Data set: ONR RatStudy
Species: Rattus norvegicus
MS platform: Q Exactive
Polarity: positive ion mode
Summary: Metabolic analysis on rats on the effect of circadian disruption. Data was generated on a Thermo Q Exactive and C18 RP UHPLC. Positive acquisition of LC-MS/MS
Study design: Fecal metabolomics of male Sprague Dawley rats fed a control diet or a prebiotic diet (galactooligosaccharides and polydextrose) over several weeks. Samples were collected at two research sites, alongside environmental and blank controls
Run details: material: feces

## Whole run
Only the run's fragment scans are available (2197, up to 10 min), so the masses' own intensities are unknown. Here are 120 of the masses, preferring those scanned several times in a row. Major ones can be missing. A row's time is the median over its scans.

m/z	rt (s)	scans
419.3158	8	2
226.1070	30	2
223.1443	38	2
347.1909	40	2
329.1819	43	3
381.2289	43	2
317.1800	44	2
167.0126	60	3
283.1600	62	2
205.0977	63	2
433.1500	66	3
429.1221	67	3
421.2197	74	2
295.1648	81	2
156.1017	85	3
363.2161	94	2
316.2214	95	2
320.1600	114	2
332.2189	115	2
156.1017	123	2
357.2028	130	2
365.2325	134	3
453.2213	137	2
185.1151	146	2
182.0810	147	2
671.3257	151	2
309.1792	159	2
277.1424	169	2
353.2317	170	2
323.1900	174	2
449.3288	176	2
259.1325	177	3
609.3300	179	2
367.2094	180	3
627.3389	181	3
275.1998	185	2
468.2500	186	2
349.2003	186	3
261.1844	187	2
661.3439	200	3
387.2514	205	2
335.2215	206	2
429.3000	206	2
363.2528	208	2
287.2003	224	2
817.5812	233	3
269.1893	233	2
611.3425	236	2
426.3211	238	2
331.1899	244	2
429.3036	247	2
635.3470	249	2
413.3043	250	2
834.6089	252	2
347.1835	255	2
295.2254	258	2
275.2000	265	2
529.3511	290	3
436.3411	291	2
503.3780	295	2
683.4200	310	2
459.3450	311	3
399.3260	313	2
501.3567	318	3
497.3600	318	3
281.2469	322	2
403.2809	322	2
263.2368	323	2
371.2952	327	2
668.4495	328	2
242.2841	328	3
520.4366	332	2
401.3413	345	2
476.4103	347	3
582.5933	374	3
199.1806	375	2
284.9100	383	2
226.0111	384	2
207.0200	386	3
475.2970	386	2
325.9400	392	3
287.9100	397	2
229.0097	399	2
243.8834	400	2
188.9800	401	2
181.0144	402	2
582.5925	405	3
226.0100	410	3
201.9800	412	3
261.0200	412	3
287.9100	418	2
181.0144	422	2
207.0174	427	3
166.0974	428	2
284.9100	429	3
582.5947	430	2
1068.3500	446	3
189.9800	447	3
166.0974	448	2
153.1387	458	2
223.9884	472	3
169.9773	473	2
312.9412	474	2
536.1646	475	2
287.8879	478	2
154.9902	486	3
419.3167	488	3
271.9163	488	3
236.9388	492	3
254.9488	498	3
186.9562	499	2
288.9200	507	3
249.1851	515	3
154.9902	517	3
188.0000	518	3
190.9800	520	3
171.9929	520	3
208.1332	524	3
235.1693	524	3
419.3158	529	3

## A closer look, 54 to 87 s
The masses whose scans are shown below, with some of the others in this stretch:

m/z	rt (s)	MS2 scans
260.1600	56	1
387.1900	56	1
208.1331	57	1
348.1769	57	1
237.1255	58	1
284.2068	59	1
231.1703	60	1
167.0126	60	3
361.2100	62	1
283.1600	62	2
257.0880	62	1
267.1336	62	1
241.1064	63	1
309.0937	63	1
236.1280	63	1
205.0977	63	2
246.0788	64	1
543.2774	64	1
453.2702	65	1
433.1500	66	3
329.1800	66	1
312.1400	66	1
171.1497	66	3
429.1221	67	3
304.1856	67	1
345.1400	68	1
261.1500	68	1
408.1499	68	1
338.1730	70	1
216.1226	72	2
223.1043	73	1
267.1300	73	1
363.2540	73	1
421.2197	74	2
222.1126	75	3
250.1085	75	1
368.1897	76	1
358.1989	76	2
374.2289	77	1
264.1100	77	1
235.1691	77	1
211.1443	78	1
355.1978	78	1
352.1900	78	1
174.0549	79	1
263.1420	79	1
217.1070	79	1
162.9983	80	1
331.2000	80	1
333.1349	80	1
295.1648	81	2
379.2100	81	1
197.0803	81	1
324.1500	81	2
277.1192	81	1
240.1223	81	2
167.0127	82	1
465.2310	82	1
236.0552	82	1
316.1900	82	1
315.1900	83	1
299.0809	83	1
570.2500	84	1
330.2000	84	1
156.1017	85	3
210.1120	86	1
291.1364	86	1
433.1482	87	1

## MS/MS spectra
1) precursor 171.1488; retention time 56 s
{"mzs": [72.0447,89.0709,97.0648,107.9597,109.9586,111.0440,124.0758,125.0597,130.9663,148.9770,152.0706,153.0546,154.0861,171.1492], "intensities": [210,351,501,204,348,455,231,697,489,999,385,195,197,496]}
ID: Tentative composition C9H19N2O+. Some main peaks are unassigned, so the spectrum may be mixed.

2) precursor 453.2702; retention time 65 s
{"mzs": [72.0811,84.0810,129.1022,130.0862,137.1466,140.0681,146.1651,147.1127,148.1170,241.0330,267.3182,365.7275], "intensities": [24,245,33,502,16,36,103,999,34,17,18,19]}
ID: Fragments with one fitting formula: 147.1127 C6H15N2O2+, 146.1651 C7H20N3+, 84.0810 C5H10N+. Candidate ion formulas, none certain: C22H37N4O6+, score 0.19. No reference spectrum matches.

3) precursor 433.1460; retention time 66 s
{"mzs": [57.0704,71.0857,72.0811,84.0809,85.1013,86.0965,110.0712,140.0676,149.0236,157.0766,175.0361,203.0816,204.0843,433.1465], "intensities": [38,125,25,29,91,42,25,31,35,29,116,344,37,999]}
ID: Fragments with one fitting formula: 86.0965 C5H12N+, 85.1013 C6H13+, 84.0809 C5H10N+, 71.0857 C5H11+, 57.0704 C4H9+. Formula: undetermined. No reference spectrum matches.

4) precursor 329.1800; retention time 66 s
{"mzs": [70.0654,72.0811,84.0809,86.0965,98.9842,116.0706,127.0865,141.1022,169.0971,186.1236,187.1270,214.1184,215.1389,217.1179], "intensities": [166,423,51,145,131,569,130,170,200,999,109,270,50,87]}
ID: Tentatively Asn-Val-Pro, CC(C)C(NC(=O)C(N)CC(N)=O)C(=O)N1CCCC1C(=O)O or a related isomer (C14H24N4O5, [M+H]+). (p = 0.59) Class: Carboxylic acids and derivatives.

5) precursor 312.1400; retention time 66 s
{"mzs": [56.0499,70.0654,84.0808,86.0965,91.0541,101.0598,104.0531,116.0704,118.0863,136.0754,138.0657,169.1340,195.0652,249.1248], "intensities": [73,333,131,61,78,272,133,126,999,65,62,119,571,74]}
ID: Fragments with one fitting formula: 169.1340 C9H17N2O+, 118.0863 C5H12NO2+, 116.0704 C5H10NO2+, 84.0808 C5H10N+, 70.0654 C4H8N+. Formula: undetermined. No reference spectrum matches.

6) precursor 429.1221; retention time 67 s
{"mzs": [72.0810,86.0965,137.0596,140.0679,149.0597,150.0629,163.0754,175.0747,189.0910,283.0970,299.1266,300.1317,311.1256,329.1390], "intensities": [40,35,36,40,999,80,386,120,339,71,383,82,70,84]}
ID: Candidate ion formulas, none certain: C20H21N4O5S+, score 0.25. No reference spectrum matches.

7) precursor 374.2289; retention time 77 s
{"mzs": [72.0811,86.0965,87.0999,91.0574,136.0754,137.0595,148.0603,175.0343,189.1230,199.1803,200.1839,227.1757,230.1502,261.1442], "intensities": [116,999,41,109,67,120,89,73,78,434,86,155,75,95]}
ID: Tentatively Ile-Ile-Glu, CCC(C)C(N)C(=O)NC(C(=O)NC(CCC(=O)O)C(=O)O)C(C)CC or a related isomer (C17H31N3O6, [M+H]+). (p = 0.51).
Structure candidates for C17H31N3O6 [M+H]+, most likely first:
Ile-Ile-Glu, CCC(C)C(N)C(=O)NC(C(=O)NC(CCC(=O)O)C(=O)O)C(C)CC, p=16%
Leu-Leu-Glu, CC(C)CC(N)C(=O)NC(CC(C)C)C(=O)NC(CCC(=O)O)C(=O)O, p=10%
Ile-Leu-Glu, CCC(C)C(N)C(=O)NC(CC(C)C)C(=O)NC(CCC(=O)O)C(=O)O, p=7%
Leu-Ile-Glu, CCC(C)C(NC(=O)C(N)CC(C)C)C(=O)NC(CCC(=O)O)C(=O)O, p=5%
not listed, p=62%

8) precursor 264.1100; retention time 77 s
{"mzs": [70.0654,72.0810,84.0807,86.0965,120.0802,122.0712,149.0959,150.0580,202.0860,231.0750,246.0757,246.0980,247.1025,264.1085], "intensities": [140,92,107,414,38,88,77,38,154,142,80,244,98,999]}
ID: Tentative composition C11H14N5O3+. This scan alone may not settle the call. (p = 0.73)

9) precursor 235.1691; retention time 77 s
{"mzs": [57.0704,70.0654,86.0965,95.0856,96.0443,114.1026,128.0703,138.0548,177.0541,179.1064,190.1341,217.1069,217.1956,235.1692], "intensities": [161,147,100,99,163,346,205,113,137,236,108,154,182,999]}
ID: Mass differences fit C4H8 to 179.1064. Fragments with one fitting formula: 95.0856 C7H11+, 86.0965 C5H12N+, 70.0654 C4H8N+, 57.0704 C4H9+. Formula: undetermined. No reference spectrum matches.

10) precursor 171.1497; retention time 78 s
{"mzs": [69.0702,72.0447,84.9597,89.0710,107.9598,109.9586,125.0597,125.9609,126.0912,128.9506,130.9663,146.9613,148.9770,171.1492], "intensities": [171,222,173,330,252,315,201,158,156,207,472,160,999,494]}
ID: Mass differences fit C2H7N to 126.0912. Tentative composition C9H19N2O+. Some main peaks are unassigned, so the spectrum may be mixed.

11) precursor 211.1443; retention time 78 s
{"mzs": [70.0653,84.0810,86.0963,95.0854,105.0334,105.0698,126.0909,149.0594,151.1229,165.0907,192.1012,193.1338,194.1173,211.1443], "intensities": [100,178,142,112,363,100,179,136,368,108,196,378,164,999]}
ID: Mass differences fit NH3 to 194.1173, H2O to 193.1338, C2H4O2 to 151.1229. Tentative composition C11H19N2O2+. This scan alone may not settle the call. (p = 0.80)

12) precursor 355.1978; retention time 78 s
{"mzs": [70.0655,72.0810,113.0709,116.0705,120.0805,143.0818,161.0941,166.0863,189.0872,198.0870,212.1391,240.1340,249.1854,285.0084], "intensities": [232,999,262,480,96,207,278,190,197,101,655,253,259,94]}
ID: Fragments with one fitting formula: 120.0805 C8H10N+, 116.0705 C5H10NO2+, 113.0709 C5H9N2O+, 72.0810 C4H10N+, 70.0655 C4H8N+. Candidate ion formulas, none certain: C16H27N4O5+, score 0.16. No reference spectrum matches.

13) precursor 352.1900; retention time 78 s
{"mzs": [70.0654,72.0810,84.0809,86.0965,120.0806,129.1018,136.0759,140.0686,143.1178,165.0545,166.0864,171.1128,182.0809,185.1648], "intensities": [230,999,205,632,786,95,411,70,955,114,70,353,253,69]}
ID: Fragments with one fitting formula: 136.0759 C8H10NO+, 120.0806 C8H10N+, 86.0965 C5H12N+, 72.0810 C4H10N+, 70.0654 C4H8N+. Candidate ion formulas, none certain: C14H30N3O5S+, score 0.15. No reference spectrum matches.

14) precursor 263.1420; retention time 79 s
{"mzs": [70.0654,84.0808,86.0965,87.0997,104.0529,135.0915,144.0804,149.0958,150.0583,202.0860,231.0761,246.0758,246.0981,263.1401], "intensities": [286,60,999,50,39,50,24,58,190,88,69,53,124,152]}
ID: Likely Leu-met, CSCCC(NC(=O)C(N)CC(C)C)C(=O)O or a close isomer (C11H22N2O3S, [M+H]+). (p = 0.72). Class: Carboxylic acids and derivatives.
Structure candidates for C11H22N2O3S [M+H]+, most likely first:
Leu-met, CSCCC(NC(=O)C(N)CC(C)C)C(=O)O, p=18%
H-Ile-Met-OH, CCC(C)C(N)C(=O)NC(CCSC)C(=O)O, p=10%
not listed, p=72%

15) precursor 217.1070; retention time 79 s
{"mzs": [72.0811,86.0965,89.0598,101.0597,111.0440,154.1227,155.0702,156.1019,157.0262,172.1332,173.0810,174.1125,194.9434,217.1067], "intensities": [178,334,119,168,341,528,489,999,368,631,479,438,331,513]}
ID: Tentative composition C9H14N4NaO+. This scan alone may not settle the call.

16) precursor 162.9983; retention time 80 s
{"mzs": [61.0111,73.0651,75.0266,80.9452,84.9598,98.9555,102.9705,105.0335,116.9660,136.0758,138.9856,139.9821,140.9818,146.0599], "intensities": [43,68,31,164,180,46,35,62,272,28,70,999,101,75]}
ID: Likely inorganic or metal-containing ion. (p = 0.80)

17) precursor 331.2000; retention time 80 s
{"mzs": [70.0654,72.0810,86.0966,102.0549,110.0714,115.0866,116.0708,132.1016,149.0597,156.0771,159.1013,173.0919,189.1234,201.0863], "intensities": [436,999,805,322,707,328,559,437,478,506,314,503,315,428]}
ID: Fragments with one fitting formula: 173.0919 C7H13N2O3+, 116.0708 C5H10NO2+, 86.0966 C5H12N+, 72.0810 C4H10N+, 70.0654 C4H8N+. Formula: undetermined. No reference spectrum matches.

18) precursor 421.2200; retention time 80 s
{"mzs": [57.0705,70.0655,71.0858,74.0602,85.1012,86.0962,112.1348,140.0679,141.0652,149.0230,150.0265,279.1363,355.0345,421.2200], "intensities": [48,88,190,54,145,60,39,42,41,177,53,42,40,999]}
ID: Fragments with one fitting formula: 86.0962 C5H12N+, 85.1012 C6H13+, 74.0602 C3H8NO+, 71.0858 C5H11+, 70.0655 C4H8N+. Formula: undetermined. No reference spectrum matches.

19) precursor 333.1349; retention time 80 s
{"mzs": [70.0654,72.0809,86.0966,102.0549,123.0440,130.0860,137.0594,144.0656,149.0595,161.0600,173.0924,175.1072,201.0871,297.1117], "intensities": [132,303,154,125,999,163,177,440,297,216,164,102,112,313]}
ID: Fragments with one fitting formula: 102.0549 C4H8NO2+, 86.0966 C5H12N+, 72.0809 C4H10N+, 70.0654 C4H8N+. Formula: undetermined. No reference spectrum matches.

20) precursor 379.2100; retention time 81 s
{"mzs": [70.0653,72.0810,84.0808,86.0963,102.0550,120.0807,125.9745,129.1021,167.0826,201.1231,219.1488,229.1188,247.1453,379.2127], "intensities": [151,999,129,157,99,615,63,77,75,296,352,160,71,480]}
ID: Fragments with one fitting formula: 120.0807 C8H10N+, 86.0963 C5H12N+, 84.0808 C5H10N+, 72.0810 C4H10N+, 70.0653 C4H8N+. Formula: undetermined. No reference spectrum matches.

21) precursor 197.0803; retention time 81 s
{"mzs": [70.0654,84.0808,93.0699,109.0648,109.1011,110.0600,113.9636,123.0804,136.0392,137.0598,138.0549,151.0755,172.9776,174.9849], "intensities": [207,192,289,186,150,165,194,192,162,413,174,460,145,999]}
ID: Mass differences fit CH2O2 to 151.0755, C2H4O2 to 137.0598, C2H2O3 to 123.0804. Fragments with one fitting formula: 109.1011 C8H13+, 93.0699 C7H9+. Formula: undetermined. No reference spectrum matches.

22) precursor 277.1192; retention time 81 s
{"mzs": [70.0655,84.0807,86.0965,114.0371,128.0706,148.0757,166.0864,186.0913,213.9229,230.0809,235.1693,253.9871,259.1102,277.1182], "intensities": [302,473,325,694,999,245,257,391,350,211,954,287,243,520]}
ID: Mass differences fit C5H7NO3 to 148.0757. Tentative composition C14H17N2O4+. (p = 0.76)

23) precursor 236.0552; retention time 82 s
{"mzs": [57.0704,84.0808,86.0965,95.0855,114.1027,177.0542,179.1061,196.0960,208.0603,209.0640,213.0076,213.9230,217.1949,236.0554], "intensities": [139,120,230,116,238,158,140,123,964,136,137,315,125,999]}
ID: Mass differences fit CO to 208.0603. Likely formula C11H9NO5 ([M+H]+, ion C11H10NO5+).

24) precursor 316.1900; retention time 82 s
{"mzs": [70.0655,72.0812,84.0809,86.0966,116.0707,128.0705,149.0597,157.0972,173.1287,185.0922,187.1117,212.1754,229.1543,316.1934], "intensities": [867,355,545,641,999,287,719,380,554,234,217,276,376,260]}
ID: Tentative composition C19H26NO3+. (p = 0.55)

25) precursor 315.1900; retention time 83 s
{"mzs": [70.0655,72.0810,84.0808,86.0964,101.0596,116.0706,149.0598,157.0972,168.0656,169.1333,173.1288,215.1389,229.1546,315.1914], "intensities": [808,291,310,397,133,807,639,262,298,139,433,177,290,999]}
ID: Mass differences fit C6H10O4 to 169.1333. Tentative composition C15H27N2O5+. (p = 0.68) Class: Carboxylic acids and derivatives.

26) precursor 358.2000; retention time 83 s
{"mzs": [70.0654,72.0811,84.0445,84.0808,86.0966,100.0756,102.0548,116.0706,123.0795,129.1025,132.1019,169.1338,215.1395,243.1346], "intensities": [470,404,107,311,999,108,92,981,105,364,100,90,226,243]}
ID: Tentatively Ile-Glu-Pro, CCC(C)C(N)C(=O)NC(CCC(=O)O)C(=O)N1CCCC1C(=O)O or a related isomer (C16H27N3O6, [M+H]+). (p = 0.52). Class: Carboxylic acids and derivatives.
Structure candidates for C16H27N3O6 [M+H]+, most likely first:
Ile-Glu-Pro, CCC(C)C(N)C(=O)NC(CCC(=O)O)C(=O)N1CCCC1C(=O)O, p=26%
Leu-Glu-Pro, CC(C)CC(N)C(=O)NC(CCC(=O)O)C(=O)N1CCCC1C(=O)O, p=8%
not listed, p=66%

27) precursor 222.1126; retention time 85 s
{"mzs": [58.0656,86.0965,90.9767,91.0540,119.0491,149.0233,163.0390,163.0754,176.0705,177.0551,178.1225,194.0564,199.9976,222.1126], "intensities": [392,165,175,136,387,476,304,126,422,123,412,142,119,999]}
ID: Likely formula C12H15NO3 ([M+H]+, ion C12H16NO3+). (p = 0.90)

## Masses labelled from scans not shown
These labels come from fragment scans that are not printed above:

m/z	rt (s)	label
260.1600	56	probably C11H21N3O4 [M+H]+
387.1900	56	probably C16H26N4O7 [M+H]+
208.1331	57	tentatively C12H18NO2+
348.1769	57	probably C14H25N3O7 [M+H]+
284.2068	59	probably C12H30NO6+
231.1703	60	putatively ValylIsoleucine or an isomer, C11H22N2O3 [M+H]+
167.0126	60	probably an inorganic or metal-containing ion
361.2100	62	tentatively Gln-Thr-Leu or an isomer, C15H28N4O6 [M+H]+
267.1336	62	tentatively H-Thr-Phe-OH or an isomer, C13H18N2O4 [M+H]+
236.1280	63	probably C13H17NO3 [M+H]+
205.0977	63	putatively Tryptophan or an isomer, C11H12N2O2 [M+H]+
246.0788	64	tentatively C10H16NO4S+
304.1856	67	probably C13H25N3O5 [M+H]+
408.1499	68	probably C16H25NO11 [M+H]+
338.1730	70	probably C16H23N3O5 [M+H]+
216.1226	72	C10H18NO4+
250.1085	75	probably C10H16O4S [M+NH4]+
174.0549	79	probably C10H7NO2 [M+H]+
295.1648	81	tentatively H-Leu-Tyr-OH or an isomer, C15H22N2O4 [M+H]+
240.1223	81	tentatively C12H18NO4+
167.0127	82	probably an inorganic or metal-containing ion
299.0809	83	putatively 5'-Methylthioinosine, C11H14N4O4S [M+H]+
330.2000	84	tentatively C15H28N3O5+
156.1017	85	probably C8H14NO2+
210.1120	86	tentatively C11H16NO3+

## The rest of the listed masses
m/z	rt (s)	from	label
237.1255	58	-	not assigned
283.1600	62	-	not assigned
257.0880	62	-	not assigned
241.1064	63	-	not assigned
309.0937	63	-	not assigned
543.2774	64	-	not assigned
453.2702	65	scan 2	not assigned
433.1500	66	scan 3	not assigned
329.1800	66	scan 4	tentatively Asn-Val-Pro or an isomer, C14H24N4O5 [M+H]+
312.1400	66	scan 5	not assigned
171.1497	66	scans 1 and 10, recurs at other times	tentatively C9H19N2O+ (the spectrum may be mixed) (perhaps background, or a peak's tail)
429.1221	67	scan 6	not assigned
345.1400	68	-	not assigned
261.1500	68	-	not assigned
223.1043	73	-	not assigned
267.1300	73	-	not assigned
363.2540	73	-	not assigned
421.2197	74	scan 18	not assigned
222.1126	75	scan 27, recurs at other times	probably C12H15NO3 [M+H]+ (perhaps background, or a peak's tail)
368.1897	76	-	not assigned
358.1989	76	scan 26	tentatively Ile-Glu-Pro or an isomer, C16H27N3O6 [M+H]+
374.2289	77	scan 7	tentatively Ile-Ile-Glu or an isomer, C17H31N3O6 [M+H]+
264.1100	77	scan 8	tentatively C11H14N5O3+
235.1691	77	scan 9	not assigned
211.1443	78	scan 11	tentatively C11H19N2O2+
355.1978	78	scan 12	not assigned
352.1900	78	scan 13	not assigned
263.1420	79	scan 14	likely Leu-met or an isomer, C11H22N2O3S [M+H]+
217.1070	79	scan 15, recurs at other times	tentatively C9H14N4NaO+ (perhaps background, or a peak's tail)
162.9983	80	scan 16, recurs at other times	probably an inorganic or metal-containing ion (perhaps background, or a peak's tail)
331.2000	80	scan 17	not assigned
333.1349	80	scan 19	not assigned
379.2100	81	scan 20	not assigned
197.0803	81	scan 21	not assigned
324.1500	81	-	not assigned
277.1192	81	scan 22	tentatively C14H17N2O4+
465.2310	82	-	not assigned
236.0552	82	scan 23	probably C11H9NO5 [M+H]+
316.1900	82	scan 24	tentatively C19H26NO3+
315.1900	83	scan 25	tentatively C15H27N2O5+
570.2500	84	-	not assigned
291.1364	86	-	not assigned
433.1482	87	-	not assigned